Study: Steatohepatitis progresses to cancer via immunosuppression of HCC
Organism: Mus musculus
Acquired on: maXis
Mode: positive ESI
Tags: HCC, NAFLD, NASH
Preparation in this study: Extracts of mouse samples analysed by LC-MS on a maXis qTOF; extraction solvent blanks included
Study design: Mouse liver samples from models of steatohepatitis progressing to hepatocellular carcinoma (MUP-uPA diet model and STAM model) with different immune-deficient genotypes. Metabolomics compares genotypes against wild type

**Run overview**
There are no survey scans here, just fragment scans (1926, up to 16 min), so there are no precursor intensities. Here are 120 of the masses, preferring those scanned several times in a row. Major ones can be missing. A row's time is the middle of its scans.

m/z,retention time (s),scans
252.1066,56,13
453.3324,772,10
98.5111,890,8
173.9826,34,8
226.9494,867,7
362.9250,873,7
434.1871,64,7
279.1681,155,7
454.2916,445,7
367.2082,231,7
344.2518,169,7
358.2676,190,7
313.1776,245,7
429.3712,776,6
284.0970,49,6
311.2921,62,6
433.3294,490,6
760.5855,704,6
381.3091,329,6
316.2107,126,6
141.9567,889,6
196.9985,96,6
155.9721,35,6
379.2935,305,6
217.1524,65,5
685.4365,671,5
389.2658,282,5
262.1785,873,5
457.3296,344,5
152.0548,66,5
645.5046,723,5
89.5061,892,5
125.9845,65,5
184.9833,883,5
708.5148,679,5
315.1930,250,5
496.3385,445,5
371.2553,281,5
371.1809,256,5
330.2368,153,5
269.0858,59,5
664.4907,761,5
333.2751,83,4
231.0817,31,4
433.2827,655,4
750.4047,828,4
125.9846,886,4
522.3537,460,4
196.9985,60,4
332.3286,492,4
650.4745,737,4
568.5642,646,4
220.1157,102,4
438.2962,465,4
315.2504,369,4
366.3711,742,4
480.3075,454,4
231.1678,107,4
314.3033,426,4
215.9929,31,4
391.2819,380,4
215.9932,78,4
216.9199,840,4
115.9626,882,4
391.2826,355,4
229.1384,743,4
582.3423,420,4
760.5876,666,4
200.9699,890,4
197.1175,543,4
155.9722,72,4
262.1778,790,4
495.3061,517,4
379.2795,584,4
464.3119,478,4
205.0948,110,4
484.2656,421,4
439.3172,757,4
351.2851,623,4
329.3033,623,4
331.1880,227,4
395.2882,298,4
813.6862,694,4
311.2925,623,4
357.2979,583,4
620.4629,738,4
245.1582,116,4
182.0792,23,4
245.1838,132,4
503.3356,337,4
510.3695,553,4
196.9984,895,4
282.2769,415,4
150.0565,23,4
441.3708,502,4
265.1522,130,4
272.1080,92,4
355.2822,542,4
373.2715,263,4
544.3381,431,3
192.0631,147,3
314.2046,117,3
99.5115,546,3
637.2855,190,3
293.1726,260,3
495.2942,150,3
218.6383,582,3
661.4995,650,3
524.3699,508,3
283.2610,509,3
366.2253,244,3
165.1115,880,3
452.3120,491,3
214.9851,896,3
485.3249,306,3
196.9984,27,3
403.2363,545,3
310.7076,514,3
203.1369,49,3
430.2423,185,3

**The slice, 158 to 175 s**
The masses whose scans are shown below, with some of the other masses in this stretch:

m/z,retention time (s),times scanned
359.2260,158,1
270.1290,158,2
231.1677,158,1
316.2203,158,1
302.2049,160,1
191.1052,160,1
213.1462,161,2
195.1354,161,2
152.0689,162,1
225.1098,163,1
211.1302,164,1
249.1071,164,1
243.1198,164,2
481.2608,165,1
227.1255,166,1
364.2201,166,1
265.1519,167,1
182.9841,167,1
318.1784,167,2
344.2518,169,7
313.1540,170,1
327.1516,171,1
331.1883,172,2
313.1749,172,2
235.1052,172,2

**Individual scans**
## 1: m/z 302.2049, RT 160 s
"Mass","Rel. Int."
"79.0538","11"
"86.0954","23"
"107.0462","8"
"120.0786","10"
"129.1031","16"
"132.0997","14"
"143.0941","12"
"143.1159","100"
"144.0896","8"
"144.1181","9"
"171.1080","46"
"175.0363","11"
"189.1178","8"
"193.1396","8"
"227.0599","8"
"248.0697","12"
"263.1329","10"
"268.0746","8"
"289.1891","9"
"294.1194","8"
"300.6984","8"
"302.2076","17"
Ion formula probably C14H28N3O4+. A better scan would help confirm this. Much of the strong signal is not assigned to this ion.

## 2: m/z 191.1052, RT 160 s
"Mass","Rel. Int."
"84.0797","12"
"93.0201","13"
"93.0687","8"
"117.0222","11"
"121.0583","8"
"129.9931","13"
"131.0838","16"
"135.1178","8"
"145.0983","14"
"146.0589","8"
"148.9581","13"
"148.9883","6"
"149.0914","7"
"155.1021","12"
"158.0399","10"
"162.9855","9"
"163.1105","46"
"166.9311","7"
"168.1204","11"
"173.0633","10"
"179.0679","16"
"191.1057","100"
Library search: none. Formula: undetermined. Mass differences fit CO to 163.1105, CH2O2 to 145.0983, C2H4O2 to 131.0838. By mass alone: 135.1178 C10H15+, 84.0797 C5H10N+. Possible markers: 84.0797 (lysine or pipecolate immonium).

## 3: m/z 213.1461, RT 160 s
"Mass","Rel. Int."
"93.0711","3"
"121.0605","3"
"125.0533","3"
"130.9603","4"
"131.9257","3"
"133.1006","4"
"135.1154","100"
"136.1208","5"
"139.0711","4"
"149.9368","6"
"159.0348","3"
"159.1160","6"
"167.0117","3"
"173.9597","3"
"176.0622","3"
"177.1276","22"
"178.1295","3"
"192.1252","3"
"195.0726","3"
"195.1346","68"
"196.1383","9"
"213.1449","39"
C12H21O3+; most likely C12H20O3 as [M+H]+. No structure assigned. A better scan would help confirm this.
Annotated peaks: 135.1154 C10H15+ (C2H6O3 lost); 159.1160 C12H15+ (3 H2O lost); 177.1276 C12H17O+ (2 H2O lost)
Ranked candidates for C12H20O3 [M+H]+: cucurbic acid, CCC=CCC1C(O)CCC1CC(=O)O (0.21); something else (0.79)

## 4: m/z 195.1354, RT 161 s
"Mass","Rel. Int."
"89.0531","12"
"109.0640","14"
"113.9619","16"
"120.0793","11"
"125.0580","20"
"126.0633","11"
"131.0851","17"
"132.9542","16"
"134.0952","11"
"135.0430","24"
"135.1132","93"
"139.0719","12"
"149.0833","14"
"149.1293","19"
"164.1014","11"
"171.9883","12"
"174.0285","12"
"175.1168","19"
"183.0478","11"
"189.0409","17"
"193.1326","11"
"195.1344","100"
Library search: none. Formula: undetermined. Mass differences fit CH2O2 to 149.1293, C4H8 to 139.0719, C2H4O2 to 135.1132.

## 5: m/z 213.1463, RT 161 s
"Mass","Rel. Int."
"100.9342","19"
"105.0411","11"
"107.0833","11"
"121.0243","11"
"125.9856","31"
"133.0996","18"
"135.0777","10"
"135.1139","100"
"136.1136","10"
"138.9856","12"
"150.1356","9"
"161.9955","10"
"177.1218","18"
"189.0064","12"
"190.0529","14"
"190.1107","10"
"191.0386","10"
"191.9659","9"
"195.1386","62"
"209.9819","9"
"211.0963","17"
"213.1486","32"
Ion formula C12H21O3+; adduct and structure open. A better scan would help confirm this. Much of the strong signal is not assigned to this ion.

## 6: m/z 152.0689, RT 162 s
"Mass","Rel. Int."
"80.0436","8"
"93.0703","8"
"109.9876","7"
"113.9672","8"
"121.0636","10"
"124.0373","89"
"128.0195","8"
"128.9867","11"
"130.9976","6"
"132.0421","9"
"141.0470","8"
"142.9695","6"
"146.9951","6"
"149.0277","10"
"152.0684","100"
Ion formula C6H11NNaO2+; adduct and structure open. This ion alone may not settle the call.
Annotated peaks: 124.0373 C4H7NNaO2+ (C2H4 lost); 152.0684 precursor

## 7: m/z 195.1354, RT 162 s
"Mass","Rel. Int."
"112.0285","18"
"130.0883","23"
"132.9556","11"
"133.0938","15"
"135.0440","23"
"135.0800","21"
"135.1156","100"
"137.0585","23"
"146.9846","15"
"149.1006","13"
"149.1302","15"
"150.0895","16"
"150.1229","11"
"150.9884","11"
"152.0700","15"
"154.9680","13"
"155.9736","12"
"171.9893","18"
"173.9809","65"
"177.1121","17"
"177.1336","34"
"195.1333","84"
Ion formula probably C10H20NaO2+.

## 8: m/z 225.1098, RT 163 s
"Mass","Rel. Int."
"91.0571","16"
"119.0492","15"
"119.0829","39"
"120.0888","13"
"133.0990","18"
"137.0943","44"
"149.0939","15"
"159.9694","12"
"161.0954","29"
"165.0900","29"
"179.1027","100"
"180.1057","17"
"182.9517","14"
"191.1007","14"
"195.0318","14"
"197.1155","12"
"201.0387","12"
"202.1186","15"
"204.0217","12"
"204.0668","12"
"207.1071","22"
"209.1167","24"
Ion formula C12H17O4+; adduct and structure open. A better scan would help confirm this.

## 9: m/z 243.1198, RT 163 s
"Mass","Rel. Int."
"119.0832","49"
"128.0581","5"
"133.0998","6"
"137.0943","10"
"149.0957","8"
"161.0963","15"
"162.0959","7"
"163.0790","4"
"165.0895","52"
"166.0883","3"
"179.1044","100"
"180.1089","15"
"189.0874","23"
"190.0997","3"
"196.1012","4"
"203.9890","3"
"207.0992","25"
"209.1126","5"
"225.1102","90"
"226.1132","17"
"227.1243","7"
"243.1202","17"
Ion formula probably C12H19O5+. A better scan would help confirm this.

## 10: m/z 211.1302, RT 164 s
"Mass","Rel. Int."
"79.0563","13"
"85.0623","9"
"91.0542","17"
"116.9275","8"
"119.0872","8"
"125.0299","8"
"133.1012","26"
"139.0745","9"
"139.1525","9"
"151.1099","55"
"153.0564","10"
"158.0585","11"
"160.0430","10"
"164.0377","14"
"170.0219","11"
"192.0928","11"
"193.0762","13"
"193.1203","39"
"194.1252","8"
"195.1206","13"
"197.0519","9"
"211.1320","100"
Ion formula probably C10H20NaO3+.

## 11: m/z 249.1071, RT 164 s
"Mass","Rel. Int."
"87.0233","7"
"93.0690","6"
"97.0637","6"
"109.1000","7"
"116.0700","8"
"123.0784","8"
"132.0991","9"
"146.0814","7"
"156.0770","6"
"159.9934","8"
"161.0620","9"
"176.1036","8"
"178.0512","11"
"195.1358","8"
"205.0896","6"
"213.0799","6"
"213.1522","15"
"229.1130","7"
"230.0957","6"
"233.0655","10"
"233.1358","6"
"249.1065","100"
Ion formula C12H18NaO4+; adduct and structure open. This ion alone may not settle the call.

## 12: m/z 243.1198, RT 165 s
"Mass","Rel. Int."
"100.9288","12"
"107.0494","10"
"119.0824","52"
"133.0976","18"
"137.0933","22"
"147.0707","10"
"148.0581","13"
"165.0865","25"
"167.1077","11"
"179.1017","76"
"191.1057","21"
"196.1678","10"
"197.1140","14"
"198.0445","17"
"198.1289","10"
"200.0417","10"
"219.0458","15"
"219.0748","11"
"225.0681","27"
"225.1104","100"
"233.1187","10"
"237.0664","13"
Ion formula probably C12H19O5+. This ion alone may not settle the call. Much of the strong signal is not assigned to this ion.

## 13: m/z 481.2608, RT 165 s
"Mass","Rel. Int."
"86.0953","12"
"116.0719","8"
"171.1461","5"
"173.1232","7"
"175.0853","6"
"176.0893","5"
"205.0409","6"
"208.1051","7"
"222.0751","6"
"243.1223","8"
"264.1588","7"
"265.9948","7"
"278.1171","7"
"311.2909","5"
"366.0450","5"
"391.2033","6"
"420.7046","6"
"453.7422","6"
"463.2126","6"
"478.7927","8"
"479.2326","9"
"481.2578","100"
Ion formula probably C21H38N4NaO7+. This ion alone may not settle the call.
Annotated peaks: 86.0953 C5H12N+; 116.0719 C5H10NO2+; 208.1051 C8H15N3NaO2+; 481.2578 precursor

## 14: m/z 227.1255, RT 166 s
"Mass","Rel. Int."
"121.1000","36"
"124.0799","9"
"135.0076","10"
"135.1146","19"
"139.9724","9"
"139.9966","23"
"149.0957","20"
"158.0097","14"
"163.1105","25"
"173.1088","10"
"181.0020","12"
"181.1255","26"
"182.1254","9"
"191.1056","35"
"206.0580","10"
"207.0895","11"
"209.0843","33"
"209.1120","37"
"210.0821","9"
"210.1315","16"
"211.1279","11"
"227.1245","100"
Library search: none. Formula: undetermined. Mass differences fit 2 H2O to 191.1056, CH2O2 + H2O to 163.1105.

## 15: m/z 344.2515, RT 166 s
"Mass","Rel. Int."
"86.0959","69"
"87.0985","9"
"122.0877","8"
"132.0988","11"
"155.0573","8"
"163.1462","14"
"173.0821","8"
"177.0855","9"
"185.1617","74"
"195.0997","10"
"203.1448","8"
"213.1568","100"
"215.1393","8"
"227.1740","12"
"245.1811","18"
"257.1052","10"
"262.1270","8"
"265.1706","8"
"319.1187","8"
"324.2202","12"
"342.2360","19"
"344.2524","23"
Ion formula C17H34N3O4+; adduct and structure open. A better scan would help confirm this. Much of the strong signal is not assigned to this ion.

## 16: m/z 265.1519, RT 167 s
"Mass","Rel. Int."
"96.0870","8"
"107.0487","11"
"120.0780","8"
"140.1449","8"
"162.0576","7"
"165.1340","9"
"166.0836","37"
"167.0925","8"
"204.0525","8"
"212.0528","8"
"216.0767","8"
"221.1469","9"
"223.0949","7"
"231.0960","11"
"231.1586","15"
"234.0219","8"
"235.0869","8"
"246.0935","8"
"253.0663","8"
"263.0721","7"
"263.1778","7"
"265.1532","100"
Ion formula probably C14H21N2O3+. A better scan would help confirm this.

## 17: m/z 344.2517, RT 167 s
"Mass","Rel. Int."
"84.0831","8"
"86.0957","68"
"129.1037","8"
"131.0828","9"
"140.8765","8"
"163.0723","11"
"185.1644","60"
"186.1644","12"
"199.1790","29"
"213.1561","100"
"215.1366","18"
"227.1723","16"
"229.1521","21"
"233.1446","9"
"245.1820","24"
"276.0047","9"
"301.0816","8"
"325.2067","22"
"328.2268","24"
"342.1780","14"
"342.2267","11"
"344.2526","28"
Ion formula probably C17H34N3O4+. A better scan would help confirm this.

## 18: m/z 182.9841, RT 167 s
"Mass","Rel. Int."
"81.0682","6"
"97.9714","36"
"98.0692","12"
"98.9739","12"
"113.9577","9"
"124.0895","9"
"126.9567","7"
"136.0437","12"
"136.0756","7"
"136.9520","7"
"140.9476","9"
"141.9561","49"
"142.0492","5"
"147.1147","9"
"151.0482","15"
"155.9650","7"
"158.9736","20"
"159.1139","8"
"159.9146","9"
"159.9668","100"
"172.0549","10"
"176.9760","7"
Likely inorganic or metal-containing ion. A better scan would help confirm this.

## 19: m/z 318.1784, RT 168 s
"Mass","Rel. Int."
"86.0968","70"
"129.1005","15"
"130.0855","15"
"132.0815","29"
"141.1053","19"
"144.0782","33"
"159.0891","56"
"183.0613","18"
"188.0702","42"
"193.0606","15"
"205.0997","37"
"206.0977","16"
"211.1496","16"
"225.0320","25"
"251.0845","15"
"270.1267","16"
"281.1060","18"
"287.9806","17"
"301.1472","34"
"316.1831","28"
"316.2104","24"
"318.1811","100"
Ion formula probably C17H24N3O3+.
Annotated peaks: 86.0968 C5H12N+; 129.1005 C6H13N2O+ (C11H11NO2 lost); 130.0855 C6H12NO2+ (C11H12N2O lost); 132.0815 C9H10N+ (C8H14N2O3 lost); 188.0702 C11H10NO2+ (C6H14N2O lost); 193.0606 C9H9N2O3+ (C8H15N lost); 205.0997 C16H13+; 206.0977 C15H12N+; 211.1496 C16H19+ (CH5N3O3 lost); 318.1811 precursor
Ranked candidates for C17H23N3O3 [M+H]+: H-ile-trp-oh, CCC(C)C(N)C(=O)NC(Cc1c[nH]c2ccccc12)C(=O)O (0.20); Leu-Trp, CC(C)CC(N)C(=O)NC(Cc1c[nH]c2ccccc12)C(=O)O (0.08); tryptophylisoleucine, CCC(C)C(NC(=O)C(N)Cc1c[nH]c2ccccc12)C(=O)O (0.04); something else (0.68)

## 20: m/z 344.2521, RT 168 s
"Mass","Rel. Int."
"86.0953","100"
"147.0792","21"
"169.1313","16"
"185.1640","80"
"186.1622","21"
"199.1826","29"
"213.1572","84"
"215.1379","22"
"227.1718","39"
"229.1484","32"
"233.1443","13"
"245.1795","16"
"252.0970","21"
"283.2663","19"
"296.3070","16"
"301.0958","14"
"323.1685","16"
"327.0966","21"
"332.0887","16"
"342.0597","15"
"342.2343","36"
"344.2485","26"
C17H34N3O4+; most likely C17H33N3O4 as [M+H]+. No structure assigned. A better scan would help confirm this.
Annotated peaks: 86.0953 C5H12N+; 147.0792 C10H11O+; 185.1640 C10H21N2O+ (C7H13NO3 lost); 213.1572 C11H21N2O2+ (C6H13NO2 lost); 215.1379 C10H19N2O3+ (C7H15NO lost)
Ranked candidates for C17H33N3O4 [M+H]+: Val-Ile-Ile, CCC(C)C(NC(=O)C(NC(=O)C(N)C(C)C)C(C)CC)C(=O)O (0.25); Val-Ile-Leu, CCC(C)C(NC(=O)C(N)C(C)C)C(=O)NC(CC(C)C)C(=O)O (0.05); Ile-Val-Ile, CCC(C)C(N)C(=O)NC(C(=O)NC(C(=O)O)C(C)CC)C(C)C (0.03); Ile-Val-Leu, CCC(C)C(N)C(=O)NC(C(=O)NC(CC(C)C)C(=O)O)C(C)C (0.03); Leu-Val-Ile, CCC(C)C(NC(=O)C(NC(=O)C(N)CC(C)C)C(C)C)C(=O)O (0.03); something else (0.61)

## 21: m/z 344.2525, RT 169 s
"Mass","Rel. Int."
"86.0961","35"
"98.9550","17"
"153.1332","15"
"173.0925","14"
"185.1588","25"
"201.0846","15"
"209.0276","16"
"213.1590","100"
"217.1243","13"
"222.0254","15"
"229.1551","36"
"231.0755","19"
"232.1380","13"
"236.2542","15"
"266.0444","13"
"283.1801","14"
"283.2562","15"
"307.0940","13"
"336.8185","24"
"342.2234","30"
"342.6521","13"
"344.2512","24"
Ion formula probably C17H34N3O4+. A better scan would help confirm this.

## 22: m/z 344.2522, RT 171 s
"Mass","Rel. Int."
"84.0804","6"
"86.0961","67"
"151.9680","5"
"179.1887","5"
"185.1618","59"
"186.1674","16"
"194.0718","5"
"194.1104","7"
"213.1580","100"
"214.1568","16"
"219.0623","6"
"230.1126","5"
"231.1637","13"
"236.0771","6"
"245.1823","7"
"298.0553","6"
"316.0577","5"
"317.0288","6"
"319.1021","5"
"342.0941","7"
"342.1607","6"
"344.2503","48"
C17H34N3O4+; most likely C17H33N3O4 as [M+H]+. No structure assigned. A better scan would help confirm this.
Annotated peaks: 84.0804 C5H10N+; 86.0961 C5H12N+; 213.1580 C11H21N2O2+ (C6H13NO2 lost); 230.1126 C9H16N3O4+ (C8H18 lost); 344.2503 precursor
Ranked candidates for C17H33N3O4 [M+H]+: Val-Ile-Ile, CCC(C)C(NC(=O)C(NC(=O)C(N)C(C)C)C(C)CC)C(=O)O (0.25); Val-Ile-Leu, CCC(C)C(NC(=O)C(N)C(C)C)C(=O)NC(CC(C)C)C(=O)O (0.05); Ile-Val-Ile, CCC(C)C(N)C(=O)NC(C(=O)NC(C(=O)O)C(C)CC)C(C)C (0.03); Ile-Val-Leu, CCC(C)C(N)C(=O)NC(C(=O)NC(CC(C)C)C(=O)O)C(C)C (0.03); Leu-Val-Ile, CCC(C)C(NC(=O)C(NC(=O)C(N)CC(C)C)C(C)C)C(=O)O (0.03); something else (0.61)

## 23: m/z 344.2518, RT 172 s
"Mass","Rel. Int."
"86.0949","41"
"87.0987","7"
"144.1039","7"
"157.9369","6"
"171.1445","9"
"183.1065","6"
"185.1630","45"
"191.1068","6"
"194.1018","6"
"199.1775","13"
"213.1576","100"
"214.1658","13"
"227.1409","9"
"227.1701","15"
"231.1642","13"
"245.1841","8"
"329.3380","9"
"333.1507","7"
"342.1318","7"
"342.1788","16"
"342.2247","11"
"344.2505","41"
C17H34N3O4+; most likely C17H33N3O4 as [M+H]+. No structure assigned. A better scan would help confirm this.
Annotated peaks: 86.0949 C5H12N+; 185.1630 C10H21N2O+ (C7H13NO3 lost); 213.1576 C11H21N2O2+ (C6H13NO2 lost); 245.1841 C12H25N2O3+ (C5H9NO lost); 344.2505 precursor
Ranked candidates for C17H33N3O4 [M+H]+: Val-Ile-Ile, CCC(C)C(NC(=O)C(NC(=O)C(N)C(C)C)C(C)CC)C(=O)O (0.25); Val-Ile-Leu, CCC(C)C(NC(=O)C(N)C(C)C)C(=O)NC(CC(C)C)C(=O)O (0.05); Ile-Val-Ile, CCC(C)C(N)C(=O)NC(C(=O)NC(C(=O)O)C(C)CC)C(C)C (0.03); Ile-Val-Leu, CCC(C)C(N)C(=O)NC(C(=O)NC(CC(C)C)C(=O)O)C(C)C (0.03); Leu-Val-Ile, CCC(C)C(NC(=O)C(NC(=O)C(N)CC(C)C)C(C)C)C(=O)O (0.03); something else (0.61)

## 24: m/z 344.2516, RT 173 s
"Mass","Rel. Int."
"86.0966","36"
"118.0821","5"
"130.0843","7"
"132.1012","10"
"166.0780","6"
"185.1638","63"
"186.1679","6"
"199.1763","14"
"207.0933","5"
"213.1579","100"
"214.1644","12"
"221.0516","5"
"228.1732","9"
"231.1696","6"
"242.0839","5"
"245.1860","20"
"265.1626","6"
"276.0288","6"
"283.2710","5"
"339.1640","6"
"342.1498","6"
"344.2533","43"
[M+H]+ of C17H33N3O4; a weak lead is Ile-Val-Leu, CCC(C)C(N)C(=O)NC(C(=O)NC(CC(C)C)C(=O)O)C(C)C or something close to it. Likely class: Polypeptides.
Annotated peaks: 86.0966 C5H12N+; 132.1012 C6H14NO2+; 185.1638 C10H21N2O+ (C7H13NO3 lost); 213.1579 C11H21N2O2+ (C6H13NO2 lost); 228.1732 C16H22N+; 231.1696 C11H23N2O3+ (C6H11NO lost); 245.1860 C12H25N2O3+ (C5H9NO lost); 344.2533 precursor

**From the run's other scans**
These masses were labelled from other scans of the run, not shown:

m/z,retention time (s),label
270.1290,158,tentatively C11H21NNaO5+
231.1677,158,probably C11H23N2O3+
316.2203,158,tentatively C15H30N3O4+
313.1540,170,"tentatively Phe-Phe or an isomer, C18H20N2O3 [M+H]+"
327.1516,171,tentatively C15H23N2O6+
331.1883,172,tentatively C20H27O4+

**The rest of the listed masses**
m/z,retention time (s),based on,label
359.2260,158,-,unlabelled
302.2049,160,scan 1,tentatively C14H28N3O4+ (the spectrum may be mixed)
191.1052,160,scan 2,unlabelled
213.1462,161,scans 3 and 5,probably C12H20O3 [M+H]+
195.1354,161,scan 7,tentatively C10H20NaO2+
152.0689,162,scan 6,probably C6H11NNaO2+
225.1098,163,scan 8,probably C12H17O4+
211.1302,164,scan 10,tentatively C10H20NaO3+
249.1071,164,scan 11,probably C12H18NaO4+
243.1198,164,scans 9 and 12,tentatively C12H19O5+
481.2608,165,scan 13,tentatively C21H38N4NaO7+
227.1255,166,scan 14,unlabelled
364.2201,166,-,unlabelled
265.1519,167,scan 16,tentatively C14H21N2O3+
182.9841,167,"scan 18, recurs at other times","probably an inorganic or metal-containing ion (perhaps background, or a peak's tail)"
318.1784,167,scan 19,tentatively C17H24N3O3+
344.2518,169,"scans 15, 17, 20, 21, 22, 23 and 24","tentatively Ile-Val-Leu or an isomer, C17H33N3O4 [M+H]+"
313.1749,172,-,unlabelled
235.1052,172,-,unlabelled